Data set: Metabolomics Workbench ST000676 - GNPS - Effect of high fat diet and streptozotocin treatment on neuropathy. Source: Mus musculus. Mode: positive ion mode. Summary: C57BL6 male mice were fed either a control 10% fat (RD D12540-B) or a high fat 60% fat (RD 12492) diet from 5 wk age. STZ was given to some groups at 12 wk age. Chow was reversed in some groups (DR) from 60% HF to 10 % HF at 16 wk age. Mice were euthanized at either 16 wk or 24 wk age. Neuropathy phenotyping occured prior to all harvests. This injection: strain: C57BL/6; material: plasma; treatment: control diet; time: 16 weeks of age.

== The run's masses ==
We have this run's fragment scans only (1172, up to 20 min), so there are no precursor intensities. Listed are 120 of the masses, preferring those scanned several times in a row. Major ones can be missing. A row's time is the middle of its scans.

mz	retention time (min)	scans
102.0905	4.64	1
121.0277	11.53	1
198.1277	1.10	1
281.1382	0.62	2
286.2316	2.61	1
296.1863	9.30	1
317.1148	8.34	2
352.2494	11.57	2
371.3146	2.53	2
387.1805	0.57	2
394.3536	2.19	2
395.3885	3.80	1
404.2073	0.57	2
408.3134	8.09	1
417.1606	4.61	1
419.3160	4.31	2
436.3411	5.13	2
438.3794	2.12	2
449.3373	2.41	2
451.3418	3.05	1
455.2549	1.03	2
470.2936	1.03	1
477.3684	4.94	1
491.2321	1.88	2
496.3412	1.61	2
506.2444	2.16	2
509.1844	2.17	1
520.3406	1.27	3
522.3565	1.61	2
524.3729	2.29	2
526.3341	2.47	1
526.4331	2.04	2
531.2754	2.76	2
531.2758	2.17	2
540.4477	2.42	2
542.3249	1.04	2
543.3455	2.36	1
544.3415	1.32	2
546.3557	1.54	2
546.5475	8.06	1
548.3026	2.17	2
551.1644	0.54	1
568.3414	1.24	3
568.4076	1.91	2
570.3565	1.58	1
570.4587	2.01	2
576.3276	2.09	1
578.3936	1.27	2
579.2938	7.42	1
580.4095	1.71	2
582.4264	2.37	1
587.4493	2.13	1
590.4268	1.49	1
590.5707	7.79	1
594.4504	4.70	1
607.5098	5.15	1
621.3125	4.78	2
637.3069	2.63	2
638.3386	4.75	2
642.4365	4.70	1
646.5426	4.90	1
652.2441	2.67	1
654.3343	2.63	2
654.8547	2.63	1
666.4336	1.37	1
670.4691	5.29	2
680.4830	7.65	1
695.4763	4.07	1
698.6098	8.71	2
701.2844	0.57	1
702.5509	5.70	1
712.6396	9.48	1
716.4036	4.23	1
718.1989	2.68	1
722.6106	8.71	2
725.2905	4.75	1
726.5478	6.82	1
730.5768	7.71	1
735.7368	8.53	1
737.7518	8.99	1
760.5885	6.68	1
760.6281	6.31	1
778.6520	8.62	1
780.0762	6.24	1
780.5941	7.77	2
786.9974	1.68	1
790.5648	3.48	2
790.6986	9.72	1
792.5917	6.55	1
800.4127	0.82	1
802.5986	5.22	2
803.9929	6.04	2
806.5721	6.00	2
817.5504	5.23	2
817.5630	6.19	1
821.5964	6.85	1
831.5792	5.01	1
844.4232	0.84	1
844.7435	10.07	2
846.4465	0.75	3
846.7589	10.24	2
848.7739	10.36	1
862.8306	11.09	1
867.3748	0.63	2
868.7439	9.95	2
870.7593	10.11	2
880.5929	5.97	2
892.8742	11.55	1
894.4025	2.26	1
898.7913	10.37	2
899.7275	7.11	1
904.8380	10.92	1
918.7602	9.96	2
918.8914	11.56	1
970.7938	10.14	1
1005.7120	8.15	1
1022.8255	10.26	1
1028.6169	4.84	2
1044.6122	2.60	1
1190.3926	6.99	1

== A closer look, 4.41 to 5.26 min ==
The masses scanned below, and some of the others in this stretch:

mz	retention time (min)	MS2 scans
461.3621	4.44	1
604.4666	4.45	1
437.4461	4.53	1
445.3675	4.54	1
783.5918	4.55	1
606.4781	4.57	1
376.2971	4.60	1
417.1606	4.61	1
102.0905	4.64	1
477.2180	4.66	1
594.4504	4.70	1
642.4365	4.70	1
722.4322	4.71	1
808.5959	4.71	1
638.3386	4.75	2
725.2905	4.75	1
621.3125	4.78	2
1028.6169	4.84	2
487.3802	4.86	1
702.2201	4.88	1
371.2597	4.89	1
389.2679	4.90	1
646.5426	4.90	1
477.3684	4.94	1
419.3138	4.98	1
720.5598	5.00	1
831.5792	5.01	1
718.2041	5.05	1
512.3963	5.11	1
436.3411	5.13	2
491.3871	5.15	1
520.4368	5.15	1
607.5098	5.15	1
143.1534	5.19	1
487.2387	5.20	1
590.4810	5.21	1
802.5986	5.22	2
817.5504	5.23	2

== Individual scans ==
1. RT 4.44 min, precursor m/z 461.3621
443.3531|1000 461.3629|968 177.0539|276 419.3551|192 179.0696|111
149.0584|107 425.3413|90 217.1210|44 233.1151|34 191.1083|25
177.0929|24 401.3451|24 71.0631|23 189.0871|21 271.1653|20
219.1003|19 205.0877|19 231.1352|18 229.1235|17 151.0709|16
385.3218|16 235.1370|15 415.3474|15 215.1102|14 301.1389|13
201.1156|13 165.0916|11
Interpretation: Composition C29H49O4+; not identified further. Estimated probability 0.99. Class: Prenol lipids.
Candidates for C29H48O4 [M+H]+, with the chance of each: Cc1c(C)c2c(c(C(=O)O)c1O)CCC(C)(CCCC(C)CCCC(C)CCCC(C)C)O2, p=0.27; Cc1c(O)c(C)c(C(=O)O)c2c1CCC(C)(CCCC(C)CCCC(C)CCCC(C)C)O2, p=0.23; Cc1c(O)c(C(=O)O)c(C)c2c1CCC(C)(CCCC(C)CCCC(C)CCCC(C)C)O2 (in silico), p=0.05; CCCCCCCCCCCCCCCCC1(C)CCc2c(c(C)c(C)c(O)c2C(=O)O)O1, p=0.04; other, p=0.41
Assigned peaks: m/z 461.3629 C29H49O4+ precursor; m/z 443.3531 C29H47O3+ (H2O lost); m/z 425.3413 C29H45O2+ (2 H2O lost); m/z 217.1210 C14H17O2+; m/z 179.0696 C10H11O3+; m/z 177.0539 C10H9O3+; m/z 149.0584 C9H9O2+

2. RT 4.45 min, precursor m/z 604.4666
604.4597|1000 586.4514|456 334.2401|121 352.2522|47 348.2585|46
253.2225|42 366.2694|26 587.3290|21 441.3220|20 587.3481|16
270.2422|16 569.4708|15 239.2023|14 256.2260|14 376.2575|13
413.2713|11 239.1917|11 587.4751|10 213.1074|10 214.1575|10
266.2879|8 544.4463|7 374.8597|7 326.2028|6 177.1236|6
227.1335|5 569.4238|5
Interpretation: Ion C33H66NO6S+, likely [M+H]+ of C33H65NO6S; structure open. Estimated probability 0.80.
Candidates for C33H65NO6S [M+H]+, with the chance of each: CCCCCCCCC=CCCCCC(O)C(=O)NC(CS(=O)(=O)O)C(O)CCCCCCCCCCCCCC, p=0.12; other, p=0.88
Assigned peaks: m/z 604.4597 C33H66NO6S+ precursor; m/z 586.4514 C33H64NO5S+ (H2O lost); m/z 441.3220 C25H45O6+; m/z 366.2694 C18H40NO4S+; m/z 352.2522 C17H38NO4S+; m/z 348.2585 C18H38NO3S+; m/z 334.2401 C17H36NO3S+

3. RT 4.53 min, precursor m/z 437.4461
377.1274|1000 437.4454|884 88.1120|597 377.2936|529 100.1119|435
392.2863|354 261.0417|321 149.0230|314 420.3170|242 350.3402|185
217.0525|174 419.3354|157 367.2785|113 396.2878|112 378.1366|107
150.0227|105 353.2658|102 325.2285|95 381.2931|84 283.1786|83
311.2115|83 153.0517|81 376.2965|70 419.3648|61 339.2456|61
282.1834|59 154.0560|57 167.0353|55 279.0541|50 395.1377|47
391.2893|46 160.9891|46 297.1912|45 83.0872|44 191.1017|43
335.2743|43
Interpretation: Small ions: 100.1119 C6H14N+, 88.1120 C5H14N+.

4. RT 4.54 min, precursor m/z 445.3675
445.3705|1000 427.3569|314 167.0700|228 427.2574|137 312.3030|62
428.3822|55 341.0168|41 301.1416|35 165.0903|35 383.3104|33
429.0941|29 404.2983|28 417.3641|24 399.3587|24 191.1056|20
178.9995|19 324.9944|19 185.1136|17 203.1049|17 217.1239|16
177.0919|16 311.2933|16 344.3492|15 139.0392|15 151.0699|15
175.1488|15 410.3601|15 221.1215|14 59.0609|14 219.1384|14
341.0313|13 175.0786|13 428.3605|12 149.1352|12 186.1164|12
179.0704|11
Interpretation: Tentative composition C29H49O3+. Estimated probability 0.56.
Assigned peaks: m/z 445.3705 C29H49O3+ precursor; m/z 427.3569 C29H47O2+ (H2O lost); m/z 399.3587 C28H47O+ (CH2O2 lost); m/z 311.2933 C20H39O2+ (C9H10O lost); m/z 219.1384 C14H19O2+; m/z 203.1049 C13H15O2+; m/z 191.1056 C12H15O2+; m/z 177.0919 C11H13O2+; m/z 175.1488 C13H19+; m/z 167.0700 C9H11O3+; m/z 165.0903 C10H13O2+; m/z 139.0392 C7H7O3+

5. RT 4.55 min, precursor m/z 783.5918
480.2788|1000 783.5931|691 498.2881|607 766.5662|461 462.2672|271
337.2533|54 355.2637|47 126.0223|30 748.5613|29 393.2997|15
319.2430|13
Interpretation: Ion C44H83N2O7S+, likely [M+NH4]+ of C44H79NO7S; structure open. Estimated probability 0.81.
Candidates for C44H79NO7S [M+NH4]+, with the chance of each: CCCCCCCCC=CCCCCCCCCOC1CCC2(C)C(C1)CC(O)C1C2CC(O)C2(C)C(C(C)CCC(=O)NCCS(=O)(=O)O)CCC12 (in silico), p=0.18; other, p=0.82
Assigned peaks: m/z 783.5931 C44H83N2O7S+ precursor; m/z 766.5662 C44H80NO7S+ (NH3 lost); m/z 498.2881 C26H44NO6S+

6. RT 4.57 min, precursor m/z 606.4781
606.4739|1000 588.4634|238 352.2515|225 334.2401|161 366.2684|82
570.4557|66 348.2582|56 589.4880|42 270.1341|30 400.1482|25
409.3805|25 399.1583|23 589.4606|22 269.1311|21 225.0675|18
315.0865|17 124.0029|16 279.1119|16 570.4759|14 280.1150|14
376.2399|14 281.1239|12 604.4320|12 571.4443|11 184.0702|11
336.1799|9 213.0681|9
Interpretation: Tentative composition C33H68NO6S+. Estimated probability 0.67.
Assigned peaks: m/z 606.4739 C33H68NO6S+ precursor; m/z 588.4634 C33H66NO5S+ (H2O lost); m/z 570.4759 C33H64NO6+; m/z 570.4557 C33H64NO4S+ (2 H2O lost); m/z 409.3805 C30H49+; m/z 366.2684 C18H40NO4S+; m/z 352.2515 C17H38NO4S+; m/z 348.2582 C18H38NO3S+; m/z 334.2401 C17H36NO3S+

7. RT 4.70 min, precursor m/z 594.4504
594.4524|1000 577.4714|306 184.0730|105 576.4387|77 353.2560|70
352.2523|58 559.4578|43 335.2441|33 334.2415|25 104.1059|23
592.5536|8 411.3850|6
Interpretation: Fragments are those of a lysophosphatidylcholine. Mass fits LPC 23:0, C31H64NO7P, as [M+H]+.
Assigned peaks: m/z 594.4524 C31H65NO7P+ precursor; m/z 576.4387 C31H63NO6P+ (H2O lost); m/z 184.0730 C5H15NO4P+; m/z 104.1059 C5H14NO+

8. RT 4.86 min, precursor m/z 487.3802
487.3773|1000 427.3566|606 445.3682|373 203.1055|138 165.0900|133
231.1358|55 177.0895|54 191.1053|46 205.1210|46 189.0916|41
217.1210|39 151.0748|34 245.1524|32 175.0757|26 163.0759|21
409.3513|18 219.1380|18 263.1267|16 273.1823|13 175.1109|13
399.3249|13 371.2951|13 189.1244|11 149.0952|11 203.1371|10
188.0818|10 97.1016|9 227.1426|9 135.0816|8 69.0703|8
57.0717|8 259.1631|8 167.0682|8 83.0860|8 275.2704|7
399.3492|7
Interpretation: Composition C31H51O4+; not identified further. Estimated probability 1.00. Class: Prenol lipids.
Assigned peaks: m/z 487.3773 C31H51O4+ precursor; m/z 445.3682 C29H49O3+ (C2H2O lost); m/z 427.3566 C29H47O2+ (C2H4O2 lost); m/z 245.1524 C16H21O2+; m/z 231.1358 C15H19O2+; m/z 217.1210 C14H17O2+; m/z 205.1210 C13H17O2+; m/z 203.1055 C13H15O2+; m/z 191.1053 C12H15O2+; m/z 189.0916 C12H13O2+; m/z 177.0895 C11H13O2+; m/z 175.0757 C11H11O2+; m/z 165.0900 C10H13O2+; m/z 151.0748 C9H11O2+

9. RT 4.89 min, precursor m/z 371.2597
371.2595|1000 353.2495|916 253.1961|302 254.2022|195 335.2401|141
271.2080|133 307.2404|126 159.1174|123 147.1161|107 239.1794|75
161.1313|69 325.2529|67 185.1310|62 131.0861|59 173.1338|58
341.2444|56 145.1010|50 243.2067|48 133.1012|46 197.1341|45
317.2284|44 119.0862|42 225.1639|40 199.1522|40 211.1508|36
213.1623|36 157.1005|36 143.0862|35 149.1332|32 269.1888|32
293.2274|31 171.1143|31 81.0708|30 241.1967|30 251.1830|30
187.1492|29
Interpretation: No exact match. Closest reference: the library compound, CC(CCC(=O)O)C1C(O)CC2C3C(O)CC4CC(O)CCC4(C)C3CCC21C ([M+H-2H2O]+ 373.2737), shifted by -2.0157 (-H2). That gives C24H35O3+. The scaffold is a hypothesis.
Assigned peaks: m/z 371.2595 C24H35O3+ precursor; m/z 353.2495 C24H33O2+ (H2O lost); m/z 253.1961 C19H25+ (C5H10O3 lost); m/z 239.1794 C18H23+ (C6H12O3 lost); m/z 225.1639 C17H21+ (C7H14O3 lost); m/z 213.1623 C16H21+ (C8H14O3 lost); m/z 187.1492 C14H19+ (C10H16O3 lost); m/z 185.1310 C14H17+ (C10H18O3 lost); m/z 161.1313 C12H17+; m/z 159.1174 C12H15+; m/z 157.1005 C12H13+; m/z 147.1161 C11H15+; m/z 145.1010 C11H13+; m/z 143.0862 C11H11+; m/z 133.1012 C10H13+; m/z 131.0861 C10H11+; m/z 119.0862 C9H11+

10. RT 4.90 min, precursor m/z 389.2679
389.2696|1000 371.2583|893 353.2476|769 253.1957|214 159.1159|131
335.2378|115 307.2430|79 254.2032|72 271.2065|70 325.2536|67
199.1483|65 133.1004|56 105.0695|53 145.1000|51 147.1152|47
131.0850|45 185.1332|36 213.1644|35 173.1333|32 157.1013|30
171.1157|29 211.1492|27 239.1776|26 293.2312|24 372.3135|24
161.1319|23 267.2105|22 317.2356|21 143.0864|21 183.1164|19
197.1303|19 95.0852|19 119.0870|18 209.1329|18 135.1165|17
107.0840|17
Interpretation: Composition C24H37O4+; not identified further. Estimated probability 1.00. Class: Steroids and steroid derivatives.
Assigned peaks: m/z 389.2696 C24H37O4+ precursor; m/z 371.2583 C24H35O3+ (H2O lost); m/z 353.2476 C24H33O2+ (2 H2O lost); m/z 335.2378 C24H31O+ (3 H2O lost); m/z 325.2536 C23H33O+ (CH2O2 + H2O lost); m/z 307.2430 C23H31+; m/z 271.2065 C19H27O+ (C5H10O3 lost); m/z 253.1957 C19H25+ (C5H12O4 lost); m/z 199.1483 C15H19+ (C9H18O4 lost); m/z 159.1159 C12H15+; m/z 147.1152 C11H15+; m/z 145.1000 C11H13+; m/z 133.1004 C10H13+; m/z 131.0850 C10H11+; m/z 105.0695 C8H9+

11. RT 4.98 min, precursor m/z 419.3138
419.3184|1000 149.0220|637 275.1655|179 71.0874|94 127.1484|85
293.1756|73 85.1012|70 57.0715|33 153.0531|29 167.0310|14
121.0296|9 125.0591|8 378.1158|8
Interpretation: Composition C26H43O4+; not identified further. Estimated probability 0.99. Class: Benzene and substituted derivatives.
Assigned peaks: m/z 419.3184 C26H43O4+ precursor; m/z 293.1756 C17H25O4+ (C9H18 lost); m/z 275.1655 C17H23O3+ (C9H20O lost); m/z 153.0531 C8H9O3+; m/z 149.0220 C8H5O3+; m/z 127.1484 C9H19+; m/z 85.1012 C6H13+

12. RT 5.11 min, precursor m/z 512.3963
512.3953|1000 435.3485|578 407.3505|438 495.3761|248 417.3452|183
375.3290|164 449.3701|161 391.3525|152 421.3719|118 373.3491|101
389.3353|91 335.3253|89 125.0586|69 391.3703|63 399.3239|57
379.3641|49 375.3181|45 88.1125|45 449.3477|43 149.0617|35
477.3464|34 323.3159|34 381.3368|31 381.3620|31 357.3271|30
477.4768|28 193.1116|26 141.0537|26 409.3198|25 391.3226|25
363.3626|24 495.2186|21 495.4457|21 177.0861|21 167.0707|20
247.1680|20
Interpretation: Composition C29H54NO6+; not identified further. A better scan would help confirm this. Estimated probability 0.95.
Assigned peaks: m/z 512.3953 C29H54NO6+ precursor; m/z 435.3485 C27H47O4+ (C2H7NO2 lost); m/z 407.3505 C26H47O3+ (C3H7NO3 lost); m/z 399.3239 C27H43O2+; m/z 381.3368 C24H45O3+ (C5H9NO3 lost); m/z 363.3626 C25H47O+ (C4H7NO5 lost); m/z 141.0537 C7H9O3+; m/z 125.0586 C7H9O2+

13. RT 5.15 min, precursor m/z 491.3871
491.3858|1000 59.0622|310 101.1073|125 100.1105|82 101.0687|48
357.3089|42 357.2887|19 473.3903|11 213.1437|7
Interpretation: Small ions: 101.1073 C5H13N2+, 100.1105 C6H14N+.

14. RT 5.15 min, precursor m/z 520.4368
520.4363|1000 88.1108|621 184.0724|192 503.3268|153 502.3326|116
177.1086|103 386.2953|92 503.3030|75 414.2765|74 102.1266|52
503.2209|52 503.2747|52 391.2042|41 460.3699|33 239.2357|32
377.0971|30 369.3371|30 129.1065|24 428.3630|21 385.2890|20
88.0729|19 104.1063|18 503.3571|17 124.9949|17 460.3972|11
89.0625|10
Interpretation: Small ions: 102.1266 C6H16N+, 88.1108 C5H14N+.

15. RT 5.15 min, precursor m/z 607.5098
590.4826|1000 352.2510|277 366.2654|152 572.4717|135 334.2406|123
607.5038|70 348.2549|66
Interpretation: Ion C33H71N2O5S+, likely [M+NH4]+ of C33H67NO5S; structure open. Estimated probability 0.96. Class: Fatty Acyls.
Assigned peaks: m/z 607.5038 C33H71N2O5S+ precursor; m/z 590.4826 C33H68NO5S+ (NH3 lost); m/z 572.4717 C33H66NO4S+ (H2O + NH3 lost); m/z 366.2654 C18H40NO4S+; m/z 352.2510 C17H38NO4S+; m/z 348.2549 C18H38NO3S+; m/z 334.2406 C17H36NO3S+

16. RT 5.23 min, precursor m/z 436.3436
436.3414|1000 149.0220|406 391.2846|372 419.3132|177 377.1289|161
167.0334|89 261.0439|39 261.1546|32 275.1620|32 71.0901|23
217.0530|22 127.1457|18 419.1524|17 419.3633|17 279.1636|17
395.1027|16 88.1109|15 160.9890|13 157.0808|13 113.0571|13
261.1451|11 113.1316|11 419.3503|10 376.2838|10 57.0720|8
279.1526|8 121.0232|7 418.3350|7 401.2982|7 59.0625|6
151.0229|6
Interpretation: Likely Diisononyl phthalate, CC(C)CCCCCCOC(=O)c1ccccc1C(=O)OCCCCCCC(C)C or a close isomer (C26H42O4, [M+NH4]+). A better scan would help confirm this. Estimated probability 0.71.
Assigned peaks: m/z 436.3414 C26H46NO4+ precursor; m/z 419.3132 C26H43O4+ (NH3 lost); m/z 391.2846 C24H39O4+ (C2H7N lost); m/z 167.0334 C8H7O4+; m/z 149.0220 C8H5O3+

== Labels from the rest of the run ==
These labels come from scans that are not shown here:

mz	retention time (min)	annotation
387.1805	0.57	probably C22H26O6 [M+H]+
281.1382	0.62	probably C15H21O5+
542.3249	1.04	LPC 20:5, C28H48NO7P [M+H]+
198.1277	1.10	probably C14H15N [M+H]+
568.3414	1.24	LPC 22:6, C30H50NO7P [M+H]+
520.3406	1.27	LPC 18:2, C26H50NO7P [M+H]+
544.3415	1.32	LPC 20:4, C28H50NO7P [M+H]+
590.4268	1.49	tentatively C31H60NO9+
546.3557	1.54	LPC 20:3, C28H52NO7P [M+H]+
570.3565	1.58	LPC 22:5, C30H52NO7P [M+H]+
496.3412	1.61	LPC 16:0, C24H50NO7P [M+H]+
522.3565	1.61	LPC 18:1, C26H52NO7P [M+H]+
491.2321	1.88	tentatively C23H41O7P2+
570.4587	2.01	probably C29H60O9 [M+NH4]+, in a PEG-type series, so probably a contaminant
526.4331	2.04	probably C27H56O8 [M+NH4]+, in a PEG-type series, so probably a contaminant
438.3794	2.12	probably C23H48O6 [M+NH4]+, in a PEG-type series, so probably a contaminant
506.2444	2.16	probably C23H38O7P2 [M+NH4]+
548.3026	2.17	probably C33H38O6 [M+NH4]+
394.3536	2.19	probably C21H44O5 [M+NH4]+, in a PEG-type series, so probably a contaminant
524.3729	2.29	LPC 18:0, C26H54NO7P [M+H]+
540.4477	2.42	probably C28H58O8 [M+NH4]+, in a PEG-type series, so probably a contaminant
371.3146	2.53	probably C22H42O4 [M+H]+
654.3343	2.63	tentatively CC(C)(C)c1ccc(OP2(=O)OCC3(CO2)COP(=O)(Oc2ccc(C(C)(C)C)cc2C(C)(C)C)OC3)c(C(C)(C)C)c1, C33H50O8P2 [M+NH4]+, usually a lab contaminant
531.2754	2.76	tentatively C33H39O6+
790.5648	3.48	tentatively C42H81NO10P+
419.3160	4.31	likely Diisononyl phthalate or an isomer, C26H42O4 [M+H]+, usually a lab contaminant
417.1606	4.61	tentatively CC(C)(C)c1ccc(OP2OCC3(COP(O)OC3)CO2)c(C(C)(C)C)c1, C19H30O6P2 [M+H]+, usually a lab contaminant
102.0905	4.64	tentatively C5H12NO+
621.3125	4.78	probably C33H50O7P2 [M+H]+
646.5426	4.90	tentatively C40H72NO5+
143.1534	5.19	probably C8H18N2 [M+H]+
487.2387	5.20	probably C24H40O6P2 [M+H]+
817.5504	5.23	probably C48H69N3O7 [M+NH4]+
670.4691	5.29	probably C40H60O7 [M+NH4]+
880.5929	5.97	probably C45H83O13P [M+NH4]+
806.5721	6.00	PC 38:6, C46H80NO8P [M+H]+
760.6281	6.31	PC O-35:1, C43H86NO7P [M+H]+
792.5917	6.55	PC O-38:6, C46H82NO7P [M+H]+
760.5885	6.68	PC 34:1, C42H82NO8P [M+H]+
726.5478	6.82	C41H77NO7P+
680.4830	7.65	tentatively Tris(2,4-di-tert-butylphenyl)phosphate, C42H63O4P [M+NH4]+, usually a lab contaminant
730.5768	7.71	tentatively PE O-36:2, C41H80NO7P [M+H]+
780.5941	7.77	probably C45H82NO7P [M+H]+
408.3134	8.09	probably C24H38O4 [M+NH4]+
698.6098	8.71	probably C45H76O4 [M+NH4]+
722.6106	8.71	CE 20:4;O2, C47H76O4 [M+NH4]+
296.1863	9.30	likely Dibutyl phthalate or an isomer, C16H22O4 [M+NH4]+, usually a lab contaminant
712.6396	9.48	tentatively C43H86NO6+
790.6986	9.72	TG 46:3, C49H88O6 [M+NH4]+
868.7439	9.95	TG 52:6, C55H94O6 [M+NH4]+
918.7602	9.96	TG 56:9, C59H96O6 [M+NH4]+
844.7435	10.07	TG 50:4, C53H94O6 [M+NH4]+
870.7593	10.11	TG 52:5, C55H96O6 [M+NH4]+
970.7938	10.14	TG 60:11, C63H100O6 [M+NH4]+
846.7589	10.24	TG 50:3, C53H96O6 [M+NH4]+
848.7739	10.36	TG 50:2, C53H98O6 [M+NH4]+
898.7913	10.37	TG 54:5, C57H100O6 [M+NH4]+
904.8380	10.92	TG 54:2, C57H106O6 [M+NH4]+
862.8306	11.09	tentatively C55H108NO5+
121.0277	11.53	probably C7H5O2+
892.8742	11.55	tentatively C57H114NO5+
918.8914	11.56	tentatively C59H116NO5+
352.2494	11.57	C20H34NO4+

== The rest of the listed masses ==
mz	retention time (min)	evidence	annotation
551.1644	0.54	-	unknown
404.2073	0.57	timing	probably [M+NH4]+ of the molecule that gives 387.1805 (C22H26O6)
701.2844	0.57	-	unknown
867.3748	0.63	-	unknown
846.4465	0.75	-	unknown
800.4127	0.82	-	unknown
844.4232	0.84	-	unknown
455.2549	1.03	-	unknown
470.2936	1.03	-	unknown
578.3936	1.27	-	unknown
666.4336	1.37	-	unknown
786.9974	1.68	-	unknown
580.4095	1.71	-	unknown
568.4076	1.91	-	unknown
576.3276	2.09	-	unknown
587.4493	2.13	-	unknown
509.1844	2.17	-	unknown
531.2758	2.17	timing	probably [M+H]+ of the molecule that gives 548.3026 (C33H38O6)
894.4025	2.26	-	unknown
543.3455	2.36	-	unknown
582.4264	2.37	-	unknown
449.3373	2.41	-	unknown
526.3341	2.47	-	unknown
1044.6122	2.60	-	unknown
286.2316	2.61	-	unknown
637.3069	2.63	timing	probably [M+H]+ of the molecule that gives 654.3343 (C33H50O8P2), usually a lab contaminant
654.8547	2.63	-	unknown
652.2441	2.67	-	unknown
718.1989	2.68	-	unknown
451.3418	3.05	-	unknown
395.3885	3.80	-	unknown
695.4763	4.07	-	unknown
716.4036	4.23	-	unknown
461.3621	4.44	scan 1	C29H49O4+
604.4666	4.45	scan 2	probably C33H65NO6S [M+H]+
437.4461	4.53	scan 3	unknown
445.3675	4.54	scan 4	tentatively C29H49O3+
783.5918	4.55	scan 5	probably C44H79NO7S [M+NH4]+
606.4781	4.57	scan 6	tentatively C33H68NO6S+
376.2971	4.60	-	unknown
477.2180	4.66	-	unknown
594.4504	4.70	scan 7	LPC 23:0, C31H64NO7P [M+H]+
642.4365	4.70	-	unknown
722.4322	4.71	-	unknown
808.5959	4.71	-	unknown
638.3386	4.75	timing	probably [M+NH4]+ of the molecule that gives 621.3125 (C33H50O7P2)
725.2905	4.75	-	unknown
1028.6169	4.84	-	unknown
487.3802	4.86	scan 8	C31H51O4+
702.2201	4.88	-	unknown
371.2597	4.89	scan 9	C24H35O3+
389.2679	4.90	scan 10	C24H37O4+
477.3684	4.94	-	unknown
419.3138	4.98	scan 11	C26H43O4+
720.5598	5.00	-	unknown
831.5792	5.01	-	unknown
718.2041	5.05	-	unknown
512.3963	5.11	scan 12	probably C29H54NO6+
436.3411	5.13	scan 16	likely Diisononyl phthalate or an isomer, C26H42O4 [M+NH4]+, usually a lab contaminant
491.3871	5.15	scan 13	unknown
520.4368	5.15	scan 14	unknown
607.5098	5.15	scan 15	probably C33H67NO5S [M+NH4]+
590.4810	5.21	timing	probably [M+H]+ of the molecule that gives 607.5098 (C33H67NO5S)
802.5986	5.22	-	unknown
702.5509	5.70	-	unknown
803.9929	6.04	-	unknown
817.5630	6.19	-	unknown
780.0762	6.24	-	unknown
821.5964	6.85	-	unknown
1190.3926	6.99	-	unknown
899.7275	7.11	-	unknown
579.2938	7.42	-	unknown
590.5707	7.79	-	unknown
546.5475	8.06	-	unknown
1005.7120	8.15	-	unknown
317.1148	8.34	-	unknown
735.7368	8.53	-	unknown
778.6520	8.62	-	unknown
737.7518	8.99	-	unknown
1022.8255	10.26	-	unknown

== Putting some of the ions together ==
- At 0.57 min, 2 masses probably come from one molecule, C22H26O6: 387.1805 [M+H]+ and 404.2073 [M+NH4]+.
- At 2.17 min, 2 masses probably come from one molecule, C33H38O6: 548.3026 [M+NH4]+ and 531.2758 [M+H]+.
- At 2.63 min, 2 masses probably come from one molecule, tentatively CC(C)(C)c1ccc(OP2(=O)OCC3(CO2)COP(=O)(Oc2ccc(C(C)(C)C)cc2C(C)(C)C)OC3)c(C(C)(C)C)c1 (C33H50O8P2), usually a lab contaminant: 654.3343 [M+NH4]+ and 637.3069 [M+H]+.
- At 4.78 min, 2 masses probably come from one molecule, C33H50O7P2: 621.3125 [M+H]+ and 638.3386 [M+NH4]+.
- At 5.15 min, 2 masses probably come from one molecule, C33H67NO5S: 607.5098 [M+NH4]+ and 590.4810 [M+H]+.